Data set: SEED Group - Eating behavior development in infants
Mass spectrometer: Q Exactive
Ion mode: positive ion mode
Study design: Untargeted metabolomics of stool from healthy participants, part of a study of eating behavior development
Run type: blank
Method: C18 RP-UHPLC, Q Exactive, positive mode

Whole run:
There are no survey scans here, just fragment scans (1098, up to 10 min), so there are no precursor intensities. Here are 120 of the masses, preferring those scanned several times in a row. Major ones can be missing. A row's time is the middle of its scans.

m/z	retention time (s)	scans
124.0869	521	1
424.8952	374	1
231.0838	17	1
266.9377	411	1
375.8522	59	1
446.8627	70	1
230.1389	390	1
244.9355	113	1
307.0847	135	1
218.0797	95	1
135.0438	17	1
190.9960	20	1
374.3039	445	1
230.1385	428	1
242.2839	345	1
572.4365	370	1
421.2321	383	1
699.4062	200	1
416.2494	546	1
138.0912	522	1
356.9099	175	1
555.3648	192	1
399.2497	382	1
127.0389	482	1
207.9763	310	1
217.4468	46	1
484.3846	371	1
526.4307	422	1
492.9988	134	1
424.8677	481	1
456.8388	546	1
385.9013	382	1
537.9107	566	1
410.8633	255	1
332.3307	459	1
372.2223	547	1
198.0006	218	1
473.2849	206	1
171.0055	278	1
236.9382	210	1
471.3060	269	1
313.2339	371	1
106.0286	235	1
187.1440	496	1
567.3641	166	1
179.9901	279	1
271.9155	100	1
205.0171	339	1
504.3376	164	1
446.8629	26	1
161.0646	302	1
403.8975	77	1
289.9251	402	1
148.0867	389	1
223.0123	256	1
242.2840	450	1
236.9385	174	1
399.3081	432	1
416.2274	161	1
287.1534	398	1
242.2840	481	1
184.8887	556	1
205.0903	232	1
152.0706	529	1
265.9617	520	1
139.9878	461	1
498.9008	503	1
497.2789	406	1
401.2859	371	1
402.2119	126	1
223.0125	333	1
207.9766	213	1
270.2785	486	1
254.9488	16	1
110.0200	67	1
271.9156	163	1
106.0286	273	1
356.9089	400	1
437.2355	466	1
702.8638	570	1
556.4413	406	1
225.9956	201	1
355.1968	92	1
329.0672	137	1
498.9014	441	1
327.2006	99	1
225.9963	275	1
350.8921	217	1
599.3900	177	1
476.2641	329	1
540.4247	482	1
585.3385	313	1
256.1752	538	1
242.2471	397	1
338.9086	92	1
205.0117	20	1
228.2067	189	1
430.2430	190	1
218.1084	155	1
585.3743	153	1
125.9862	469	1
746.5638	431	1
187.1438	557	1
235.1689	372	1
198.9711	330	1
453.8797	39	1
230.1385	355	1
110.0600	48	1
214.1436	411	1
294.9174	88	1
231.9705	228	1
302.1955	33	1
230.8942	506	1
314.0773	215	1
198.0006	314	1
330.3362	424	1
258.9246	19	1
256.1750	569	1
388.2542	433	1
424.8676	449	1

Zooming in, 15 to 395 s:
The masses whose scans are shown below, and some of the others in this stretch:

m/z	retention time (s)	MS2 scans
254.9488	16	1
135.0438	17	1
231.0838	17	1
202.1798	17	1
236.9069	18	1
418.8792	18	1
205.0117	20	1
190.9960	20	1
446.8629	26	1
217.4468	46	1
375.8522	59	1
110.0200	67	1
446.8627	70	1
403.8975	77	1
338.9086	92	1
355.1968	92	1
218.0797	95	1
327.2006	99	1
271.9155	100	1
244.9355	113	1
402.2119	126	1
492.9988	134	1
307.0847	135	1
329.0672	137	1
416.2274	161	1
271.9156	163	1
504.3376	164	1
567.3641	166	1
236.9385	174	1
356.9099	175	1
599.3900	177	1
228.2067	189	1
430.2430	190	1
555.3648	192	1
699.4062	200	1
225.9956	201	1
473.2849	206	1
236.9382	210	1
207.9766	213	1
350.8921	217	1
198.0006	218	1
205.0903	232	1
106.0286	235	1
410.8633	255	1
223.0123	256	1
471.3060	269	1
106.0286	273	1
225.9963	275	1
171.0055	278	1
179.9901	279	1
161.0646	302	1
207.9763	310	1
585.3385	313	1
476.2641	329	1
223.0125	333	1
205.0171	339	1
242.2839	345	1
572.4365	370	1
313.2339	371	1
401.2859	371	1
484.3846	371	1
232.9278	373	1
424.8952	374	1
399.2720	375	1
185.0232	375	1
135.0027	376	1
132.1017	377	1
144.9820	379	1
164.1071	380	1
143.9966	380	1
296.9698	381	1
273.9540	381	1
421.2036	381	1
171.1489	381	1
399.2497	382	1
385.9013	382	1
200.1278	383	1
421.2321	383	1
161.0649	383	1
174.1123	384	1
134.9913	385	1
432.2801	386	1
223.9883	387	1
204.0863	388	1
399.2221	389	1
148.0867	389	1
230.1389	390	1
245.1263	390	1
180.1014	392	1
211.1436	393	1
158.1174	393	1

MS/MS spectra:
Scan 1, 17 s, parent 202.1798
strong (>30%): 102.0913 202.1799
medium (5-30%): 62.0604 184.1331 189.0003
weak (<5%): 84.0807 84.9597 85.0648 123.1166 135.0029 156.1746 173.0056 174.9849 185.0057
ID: Tentatively 4-Hydroxy-1-(2-hydroxyethyl)-2,2,6,6-tetramethylpiperidine, CC1(C)CC(O)CC(C)(C)N1CCO or a related isomer (C11H23NO2, [M+H]+).
Structure candidates for C11H23NO2 [M+H]+, most likely first:
  46% 4-Hydroxy-1-(2-hydroxyethyl)-2,2,6,6-tetramethylpiperidine, CC1(C)CC(O)CC(C)(C)N1CCO
  9% 1-hydroxy-2,2,6-trimethyl-6-propylpiperidin-4-ol, CCCC1(C)CC(O)CC(C)(C)N1O
  7% 1-(2-hydroxyethyl)-2,2,5,5-tetramethylpiperidin-4-ol, CC1(C)CN(CCO)C(C)(C)CC1O
  4% 1-(2-hydroxyethyl)-2,2,6,6-tetramethylpiperidin-3-ol, CC1(C)CCC(O)C(C)(C)N1CCO
  4% 1-(2-hydroxyethyl)-2,2,5,6-tetramethylpiperidin-4-ol, CC1C(O)CC(C)(C)N(CCO)C1C
  30% not listed
Peak formulas, by exact mass:
  202.1799 = C11H24NO2+ (precursor)
  156.1746 = C10H22N+ (CH2O2 lost)
  123.1166 = C9H15+
  102.0913 = C5H12NO+
  85.0648 = C5H9O+
  84.0807 = C5H10N+
  62.0604 = C2H8NO+

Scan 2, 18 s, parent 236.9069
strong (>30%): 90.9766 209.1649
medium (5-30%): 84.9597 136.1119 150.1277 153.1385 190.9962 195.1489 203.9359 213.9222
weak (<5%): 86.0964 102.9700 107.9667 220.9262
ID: Likely inorganic or metal-containing ion.

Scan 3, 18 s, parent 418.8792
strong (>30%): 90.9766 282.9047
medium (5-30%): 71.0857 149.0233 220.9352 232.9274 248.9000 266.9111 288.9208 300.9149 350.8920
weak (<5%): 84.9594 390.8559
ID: Likely inorganic or metal-containing ion.

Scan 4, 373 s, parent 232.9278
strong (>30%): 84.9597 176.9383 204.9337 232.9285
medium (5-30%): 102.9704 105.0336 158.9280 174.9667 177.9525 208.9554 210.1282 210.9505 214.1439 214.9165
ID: Likely inorganic or metal-containing ion.

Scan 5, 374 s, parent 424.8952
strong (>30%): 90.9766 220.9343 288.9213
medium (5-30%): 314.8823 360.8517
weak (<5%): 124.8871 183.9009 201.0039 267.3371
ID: Likely inorganic or metal-containing ion. This scan alone may not settle the call.

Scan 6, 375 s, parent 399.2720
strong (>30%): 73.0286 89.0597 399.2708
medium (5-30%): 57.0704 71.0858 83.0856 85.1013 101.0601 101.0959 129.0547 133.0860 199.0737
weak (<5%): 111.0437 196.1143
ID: By mass alone: 133.0860 C6H13O3+, 129.0547 C6H9O3+, 101.0601 C5H9O2+, 89.0597 C4H9O2+, 85.1013 C6H13+, 83.0856 C6H11+, 73.0286 C3H5O2+, 71.0858 C5H11+, 57.0704 C4H9+. Candidate ion formulas, none certain: C22H39O6+ 0.28; C20H40NaO6+ 0.08.

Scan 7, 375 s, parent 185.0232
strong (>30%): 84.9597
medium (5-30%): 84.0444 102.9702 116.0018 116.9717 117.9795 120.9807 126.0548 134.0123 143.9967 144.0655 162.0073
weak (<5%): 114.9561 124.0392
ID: Likely calcium adduct ion: CaC5H9N2O3+.

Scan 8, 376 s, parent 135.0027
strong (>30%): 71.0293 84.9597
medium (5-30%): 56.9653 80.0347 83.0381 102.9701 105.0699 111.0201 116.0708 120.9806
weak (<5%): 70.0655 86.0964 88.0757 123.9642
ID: Not annotated.

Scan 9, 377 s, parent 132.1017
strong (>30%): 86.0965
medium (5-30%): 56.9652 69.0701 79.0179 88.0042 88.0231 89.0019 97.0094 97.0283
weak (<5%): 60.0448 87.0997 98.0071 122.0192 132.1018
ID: Tentatively Leucine, CC(C)CC(N)C(=O)O or a related isomer (C6H13NO2, [M+H]+). Likely class: Carboxylic acids and derivatives.
Peak formulas, by exact mass:
  132.1018 = C6H14NO2+ (precursor)
  86.0965 = C5H12N+ (CH2O2 lost)
  69.0701 = C5H9+ (CH5NO2 lost)

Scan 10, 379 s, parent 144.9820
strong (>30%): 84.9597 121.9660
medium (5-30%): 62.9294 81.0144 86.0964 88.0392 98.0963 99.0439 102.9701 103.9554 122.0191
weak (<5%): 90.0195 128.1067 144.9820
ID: Likely inorganic or metal-containing ion.

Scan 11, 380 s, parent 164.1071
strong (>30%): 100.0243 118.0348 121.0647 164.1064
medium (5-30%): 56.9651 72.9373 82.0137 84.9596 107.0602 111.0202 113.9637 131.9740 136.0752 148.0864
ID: Ion formula probably C10H14NO+. This scan alone may not settle the call. Some main peaks are unassigned, so the spectrum may be mixed.

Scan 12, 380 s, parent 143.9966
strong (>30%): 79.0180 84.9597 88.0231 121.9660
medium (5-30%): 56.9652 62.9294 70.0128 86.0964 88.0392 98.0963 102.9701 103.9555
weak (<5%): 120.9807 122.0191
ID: Likely inorganic or metal-containing ion. This scan alone may not settle the call.

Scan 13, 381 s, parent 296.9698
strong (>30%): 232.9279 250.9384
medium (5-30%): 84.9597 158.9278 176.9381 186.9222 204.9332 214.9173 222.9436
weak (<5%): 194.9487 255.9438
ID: Likely inorganic or metal-containing ion.

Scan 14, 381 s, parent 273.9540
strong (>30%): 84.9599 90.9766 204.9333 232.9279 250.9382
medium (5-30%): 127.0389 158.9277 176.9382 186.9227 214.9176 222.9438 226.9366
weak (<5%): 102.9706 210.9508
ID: Likely inorganic or metal-containing ion.

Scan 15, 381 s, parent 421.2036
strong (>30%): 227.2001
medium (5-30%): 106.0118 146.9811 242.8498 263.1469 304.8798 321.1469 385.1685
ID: Candidate ion formulas, none certain: C23H33O5S+ 0.13.

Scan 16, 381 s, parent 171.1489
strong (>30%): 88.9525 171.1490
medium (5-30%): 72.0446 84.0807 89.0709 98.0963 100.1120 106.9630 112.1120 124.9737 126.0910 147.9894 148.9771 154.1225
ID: Ion formula probably C9H19N2O+. Some main peaks are unassigned, so the spectrum may be mixed.

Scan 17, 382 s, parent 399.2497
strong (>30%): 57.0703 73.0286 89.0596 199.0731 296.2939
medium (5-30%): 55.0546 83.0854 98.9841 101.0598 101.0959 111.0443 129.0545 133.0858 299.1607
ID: Likely Tri(butoxyethyl)phosphate, CCCCOCCOP(=O)(OCCOCCCC)OCCOCCCC (C18H39O7P, [M+H]+).
Structure candidates for C18H39O7P [M+H]+, most likely first:
  73% Tri(butoxyethyl)phosphate, CCCCOCCOP(=O)(OCCOCCCC)OCCOCCCC
  27% not listed
Peak formulas, by exact mass:
  299.1607 = C12H28O6P+ from *OP(=O)(OCCOCCCC)OCCOCCCC
  199.0731 = C6H16O5P+
  133.0858 = C6H13O3+
  129.0545 = C6H9O3+
  111.0443 = C6H7O2+
  101.0959 = C6H13O+ from *CCOCCCC
  101.0598 = C5H9O2+
  98.9841 = H4O4P+
  89.0596 = C4H9O2+
  83.0854 = C6H11+
  73.0286 = C3H5O2+
  57.0703 = C4H9+ from *CCCC
  55.0546 = C4H7+

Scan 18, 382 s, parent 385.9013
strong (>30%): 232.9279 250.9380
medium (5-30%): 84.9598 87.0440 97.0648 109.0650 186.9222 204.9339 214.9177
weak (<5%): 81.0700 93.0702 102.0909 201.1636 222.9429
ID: Likely inorganic or metal-containing ion.

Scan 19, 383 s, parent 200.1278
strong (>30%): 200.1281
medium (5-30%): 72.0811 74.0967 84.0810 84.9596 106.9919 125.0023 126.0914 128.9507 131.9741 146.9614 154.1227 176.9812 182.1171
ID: The ion is C10H18NO3+.

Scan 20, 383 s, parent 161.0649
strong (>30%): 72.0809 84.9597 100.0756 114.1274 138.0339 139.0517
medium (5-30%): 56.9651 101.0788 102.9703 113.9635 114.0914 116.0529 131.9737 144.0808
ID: Unknown.

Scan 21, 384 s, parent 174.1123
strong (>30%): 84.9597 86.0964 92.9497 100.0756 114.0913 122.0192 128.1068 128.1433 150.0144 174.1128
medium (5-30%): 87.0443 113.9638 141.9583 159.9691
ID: Ion C8H16NO3+, likely [M+H]+ of C8H15NO3; structure open.

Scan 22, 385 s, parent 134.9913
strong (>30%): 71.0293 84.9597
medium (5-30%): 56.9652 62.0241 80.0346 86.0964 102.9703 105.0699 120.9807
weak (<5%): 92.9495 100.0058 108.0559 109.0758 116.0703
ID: Likely inorganic or metal-containing ion. This scan alone may not settle the call.

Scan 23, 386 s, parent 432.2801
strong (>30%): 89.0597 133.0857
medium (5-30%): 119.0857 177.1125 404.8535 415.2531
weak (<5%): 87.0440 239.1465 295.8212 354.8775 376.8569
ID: Likely Nonaethylene glycol, OCCOCCOCCOCCOCCOCCOCCOCCOCCO (C18H38O10, [M+NH4]+).
Structure candidates for C18H38O10 [M+NH4]+, most likely first:
  87% Nonaethylene glycol, OCCOCCOCCOCCOCCOCCOCCOCCOCCO
  13% not listed
Peak formulas, by exact mass:
  415.2531 = C18H39O10+ (NH3 lost)
  177.1125 = C8H17O4+ from *CCOCCOCCOCCO
  133.0857 = C6H13O3+ from *CCOCCOCCO
  119.0857 = C9H11+
  89.0597 = C4H9O2+ from *CCOCCO

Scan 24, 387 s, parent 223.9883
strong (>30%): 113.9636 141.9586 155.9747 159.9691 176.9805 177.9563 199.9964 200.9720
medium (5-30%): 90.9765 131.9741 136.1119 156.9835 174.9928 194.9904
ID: Likely inorganic or metal-containing ion.

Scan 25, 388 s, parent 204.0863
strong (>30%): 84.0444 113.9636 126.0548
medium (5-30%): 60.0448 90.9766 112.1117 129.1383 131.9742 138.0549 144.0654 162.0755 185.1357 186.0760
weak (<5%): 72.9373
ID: Tentatively N-acetylglucosamine, CC(=O)NC1C(O)OC(CO)C(O)C1O or a related isomer (C8H15NO6, [M+H-H2O]+).
Structure candidates for C8H15NO6 [M+H-H2O]+, most likely first:
  15% N-acetylglucosamine, CC(=O)NC1C(O)OC(CO)C(O)C1O
  85% not listed
Peak formulas, by exact mass:
  186.0760 = C8H12NO4+ (H2O lost)
  162.0755 = C6H12NO4+ (C2H2O lost)
  144.0654 = C6H10NO3+ (C2H4O2 lost)
  138.0549 = C7H8NO2+
  126.0548 = C6H8NO2+ (C2H6O3 lost)
  84.0444 = C4H6NO+
  60.0448 = C2H6NO+

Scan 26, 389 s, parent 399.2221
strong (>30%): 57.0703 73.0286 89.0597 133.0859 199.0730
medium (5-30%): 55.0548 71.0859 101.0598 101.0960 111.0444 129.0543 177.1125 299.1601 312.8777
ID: Ion formula probably C17H35O10+.
Structure candidates for C17H34O10 [M+H]+, most likely first:
  36% O=C(O)CCOCCOCCOCCOCCOCCOCCOCCO
  64% not listed
Peak formulas, by exact mass:
  177.1125 = C8H17O4+
  133.0859 = C6H13O3+
  129.0543 = C6H9O3+
  111.0444 = C6H7O2+
  101.0960 = C6H13O+
  101.0598 = C5H9O2+
  89.0597 = C4H9O2+
  73.0286 = C3H5O2+
  71.0859 = C5H11+
  57.0703 = C4H9+
  55.0548 = C4H7+

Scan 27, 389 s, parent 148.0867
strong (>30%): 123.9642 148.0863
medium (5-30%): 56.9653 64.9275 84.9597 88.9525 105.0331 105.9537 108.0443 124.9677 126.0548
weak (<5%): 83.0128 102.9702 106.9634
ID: Ion formula probably C8H10N3+. This spectrum alone may not be enough to confirm it. Some main peaks are unassigned, so the spectrum may be mixed.

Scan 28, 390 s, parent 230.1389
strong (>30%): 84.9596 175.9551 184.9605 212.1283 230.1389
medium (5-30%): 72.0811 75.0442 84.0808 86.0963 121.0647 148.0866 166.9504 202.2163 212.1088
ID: Ion formula probably C11H20NO4+. This ion alone may not settle the call. Some main peaks are unassigned, so the spectrum may be mixed.

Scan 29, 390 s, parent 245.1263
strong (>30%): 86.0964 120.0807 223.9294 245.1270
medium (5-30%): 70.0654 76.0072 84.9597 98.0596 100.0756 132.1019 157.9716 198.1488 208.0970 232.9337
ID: By mass alone: 132.1019 C6H14NO2+, 120.0807 C8H10N+, 100.0756 C5H10NO+, 86.0964 C5H12N+, 70.0654 C4H8N+.

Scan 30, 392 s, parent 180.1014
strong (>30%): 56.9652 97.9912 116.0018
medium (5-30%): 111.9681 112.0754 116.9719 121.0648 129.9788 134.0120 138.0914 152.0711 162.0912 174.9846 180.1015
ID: Ion C10H14NO2+, likely [M+H]+ of C10H13NO2; structure open. Some main peaks are unassigned, so the spectrum may be mixed.

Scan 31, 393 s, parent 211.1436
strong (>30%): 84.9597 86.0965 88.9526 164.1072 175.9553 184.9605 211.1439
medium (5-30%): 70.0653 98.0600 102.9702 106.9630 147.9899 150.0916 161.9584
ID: Ion formula probably C11H19N2O2+. This scan alone may not settle the call. Some main peaks are unassigned, so the spectrum may be mixed.

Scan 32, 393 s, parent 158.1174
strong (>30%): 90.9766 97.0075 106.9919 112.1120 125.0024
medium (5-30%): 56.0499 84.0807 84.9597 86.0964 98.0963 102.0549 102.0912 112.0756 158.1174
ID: Ion C8H16NO2+, likely [M+H]+ of C8H15NO2; structure open. Some main peaks are unassigned, so the spectrum may be mixed.

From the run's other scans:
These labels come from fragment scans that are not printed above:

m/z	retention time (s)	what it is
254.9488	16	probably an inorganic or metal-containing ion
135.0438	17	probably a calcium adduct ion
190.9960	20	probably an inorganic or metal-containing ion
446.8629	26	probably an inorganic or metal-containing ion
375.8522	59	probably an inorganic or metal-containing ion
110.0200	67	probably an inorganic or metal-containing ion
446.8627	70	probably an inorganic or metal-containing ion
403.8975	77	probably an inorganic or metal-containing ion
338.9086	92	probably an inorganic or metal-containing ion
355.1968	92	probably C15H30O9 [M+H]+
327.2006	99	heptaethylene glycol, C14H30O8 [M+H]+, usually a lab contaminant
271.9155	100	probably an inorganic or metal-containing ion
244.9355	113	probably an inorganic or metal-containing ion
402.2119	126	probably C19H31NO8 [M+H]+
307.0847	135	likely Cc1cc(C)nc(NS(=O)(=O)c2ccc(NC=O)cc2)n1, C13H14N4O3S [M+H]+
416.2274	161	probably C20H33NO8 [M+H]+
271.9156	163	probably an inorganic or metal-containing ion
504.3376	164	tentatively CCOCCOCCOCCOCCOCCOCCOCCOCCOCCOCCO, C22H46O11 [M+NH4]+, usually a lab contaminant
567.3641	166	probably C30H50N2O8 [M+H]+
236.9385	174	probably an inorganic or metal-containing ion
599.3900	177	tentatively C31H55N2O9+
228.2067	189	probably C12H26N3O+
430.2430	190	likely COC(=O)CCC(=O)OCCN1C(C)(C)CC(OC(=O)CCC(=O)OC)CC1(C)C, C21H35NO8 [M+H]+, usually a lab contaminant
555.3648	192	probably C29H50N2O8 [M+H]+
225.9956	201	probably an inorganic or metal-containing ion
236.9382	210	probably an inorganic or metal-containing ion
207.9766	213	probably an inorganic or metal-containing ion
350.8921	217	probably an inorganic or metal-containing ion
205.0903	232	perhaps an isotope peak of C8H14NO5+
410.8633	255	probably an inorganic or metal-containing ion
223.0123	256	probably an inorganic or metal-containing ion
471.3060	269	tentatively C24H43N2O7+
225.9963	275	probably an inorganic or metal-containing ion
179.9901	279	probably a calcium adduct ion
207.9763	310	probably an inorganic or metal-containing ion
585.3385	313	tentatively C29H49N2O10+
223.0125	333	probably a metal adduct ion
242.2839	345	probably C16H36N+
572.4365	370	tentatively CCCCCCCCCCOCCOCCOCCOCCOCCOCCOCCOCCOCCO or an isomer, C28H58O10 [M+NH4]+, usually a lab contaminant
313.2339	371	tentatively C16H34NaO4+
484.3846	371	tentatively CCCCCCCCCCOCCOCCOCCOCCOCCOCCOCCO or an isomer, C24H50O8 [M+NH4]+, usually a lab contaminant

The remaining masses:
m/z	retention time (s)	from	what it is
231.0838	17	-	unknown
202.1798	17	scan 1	tentatively 4-Hydroxy-1-(2-hydroxyethyl)-2,2,6,6-tetramethylpiperidine or an isomer, C11H23NO2 [M+H]+, usually a lab contaminant
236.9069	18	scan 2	probably an inorganic or metal-containing ion
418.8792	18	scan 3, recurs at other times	probably an inorganic or metal-containing ion (perhaps background, or a peak's tail)
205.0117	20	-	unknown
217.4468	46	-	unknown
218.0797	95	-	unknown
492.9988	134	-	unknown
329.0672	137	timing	probably [M+Na]+ of the molecule that gives 307.0847 (likely Cc1cc(C)nc(NS(=O)(=O)c2ccc(NC=O)cc2)n1)
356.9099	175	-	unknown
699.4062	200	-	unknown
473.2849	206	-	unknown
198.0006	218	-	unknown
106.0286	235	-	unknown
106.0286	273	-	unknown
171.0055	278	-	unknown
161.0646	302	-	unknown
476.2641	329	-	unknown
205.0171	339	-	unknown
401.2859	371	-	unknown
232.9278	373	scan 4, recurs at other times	probably an inorganic or metal-containing ion (perhaps background, or a peak's tail)
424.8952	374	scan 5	probably an inorganic or metal-containing ion
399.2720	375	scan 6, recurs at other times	unknown (perhaps background, or a peak's tail)
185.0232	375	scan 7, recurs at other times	probably a calcium adduct ion (perhaps background, or a peak's tail)
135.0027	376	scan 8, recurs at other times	unknown (perhaps background, or a peak's tail)
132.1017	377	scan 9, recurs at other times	tentatively Leucine or an isomer, C6H13NO2 [M+H]+ (perhaps background, or a peak's tail)
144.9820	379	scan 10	probably an inorganic or metal-containing ion
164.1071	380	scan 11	tentatively C10H14NO+ (the spectrum may be mixed)
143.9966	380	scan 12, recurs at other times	probably an inorganic or metal-containing ion (perhaps background, or a peak's tail)
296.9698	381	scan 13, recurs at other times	probably an inorganic or metal-containing ion (perhaps background, or a peak's tail)
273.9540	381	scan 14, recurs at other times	probably an inorganic or metal-containing ion (perhaps background, or a peak's tail)
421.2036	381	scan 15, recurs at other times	unknown (perhaps background, or a peak's tail)
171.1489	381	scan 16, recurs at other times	tentatively C9H19N2O+ (the spectrum may be mixed) (perhaps background, or a peak's tail)
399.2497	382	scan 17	likely Tri(butoxyethyl)phosphate, C18H39O7P [M+H]+, usually a lab contaminant
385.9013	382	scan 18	probably an inorganic or metal-containing ion
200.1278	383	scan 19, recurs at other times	probably C10H18NO3+ (perhaps background, or a peak's tail)
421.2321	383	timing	probably [M+Na]+ of the molecule that gives 399.2497 (likely Tri(butoxyethyl)phosphate), usually a lab contaminant
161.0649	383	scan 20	unknown
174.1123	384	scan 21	probably C8H15NO3 [M+H]+
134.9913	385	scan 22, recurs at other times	probably an inorganic or metal-containing ion (perhaps background, or a peak's tail)
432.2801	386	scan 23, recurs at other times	likely Nonaethylene glycol, C18H38O10 [M+NH4]+, usually a lab contaminant (perhaps background, or a peak's tail)
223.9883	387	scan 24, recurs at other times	probably an inorganic or metal-containing ion (perhaps background, or a peak's tail)
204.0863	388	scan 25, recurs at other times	tentatively N-acetylglucosamine or an isomer, C8H15NO6 [M+H-H2O]+ (perhaps background, or a peak's tail)
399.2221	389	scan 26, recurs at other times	tentatively C17H35O10+ (perhaps background, or a peak's tail)
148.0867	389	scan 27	tentatively C8H10N3+ (the spectrum may be mixed)
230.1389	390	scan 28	tentatively C11H20NO4+ (the spectrum may be mixed)
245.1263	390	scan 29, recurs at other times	unknown (perhaps background, or a peak's tail)
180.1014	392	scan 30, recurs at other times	probably C10H13NO2 [M+H]+ (the spectrum may be mixed) (perhaps background, or a peak's tail)
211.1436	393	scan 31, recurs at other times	tentatively C11H19N2O2+ (the spectrum may be mixed) (perhaps background, or a peak's tail)
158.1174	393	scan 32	probably C8H15NO2 [M+H]+ (the spectrum may be mixed)

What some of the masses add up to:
- At 135 s, 2 masses probably come from one molecule, likely Cc1cc(C)nc(NS(=O)(=O)c2ccc(NC=O)cc2)n1 (C13H14N4O3S): 307.0847 [M+H]+ and 329.0672 [M+Na]+.
- At 382 s, 2 masses probably come from one molecule, likely Tri(butoxyethyl)phosphate (C18H39O7P), usually a lab contaminant: 399.2497 [M+H]+ and 421.2321 [M+Na]+.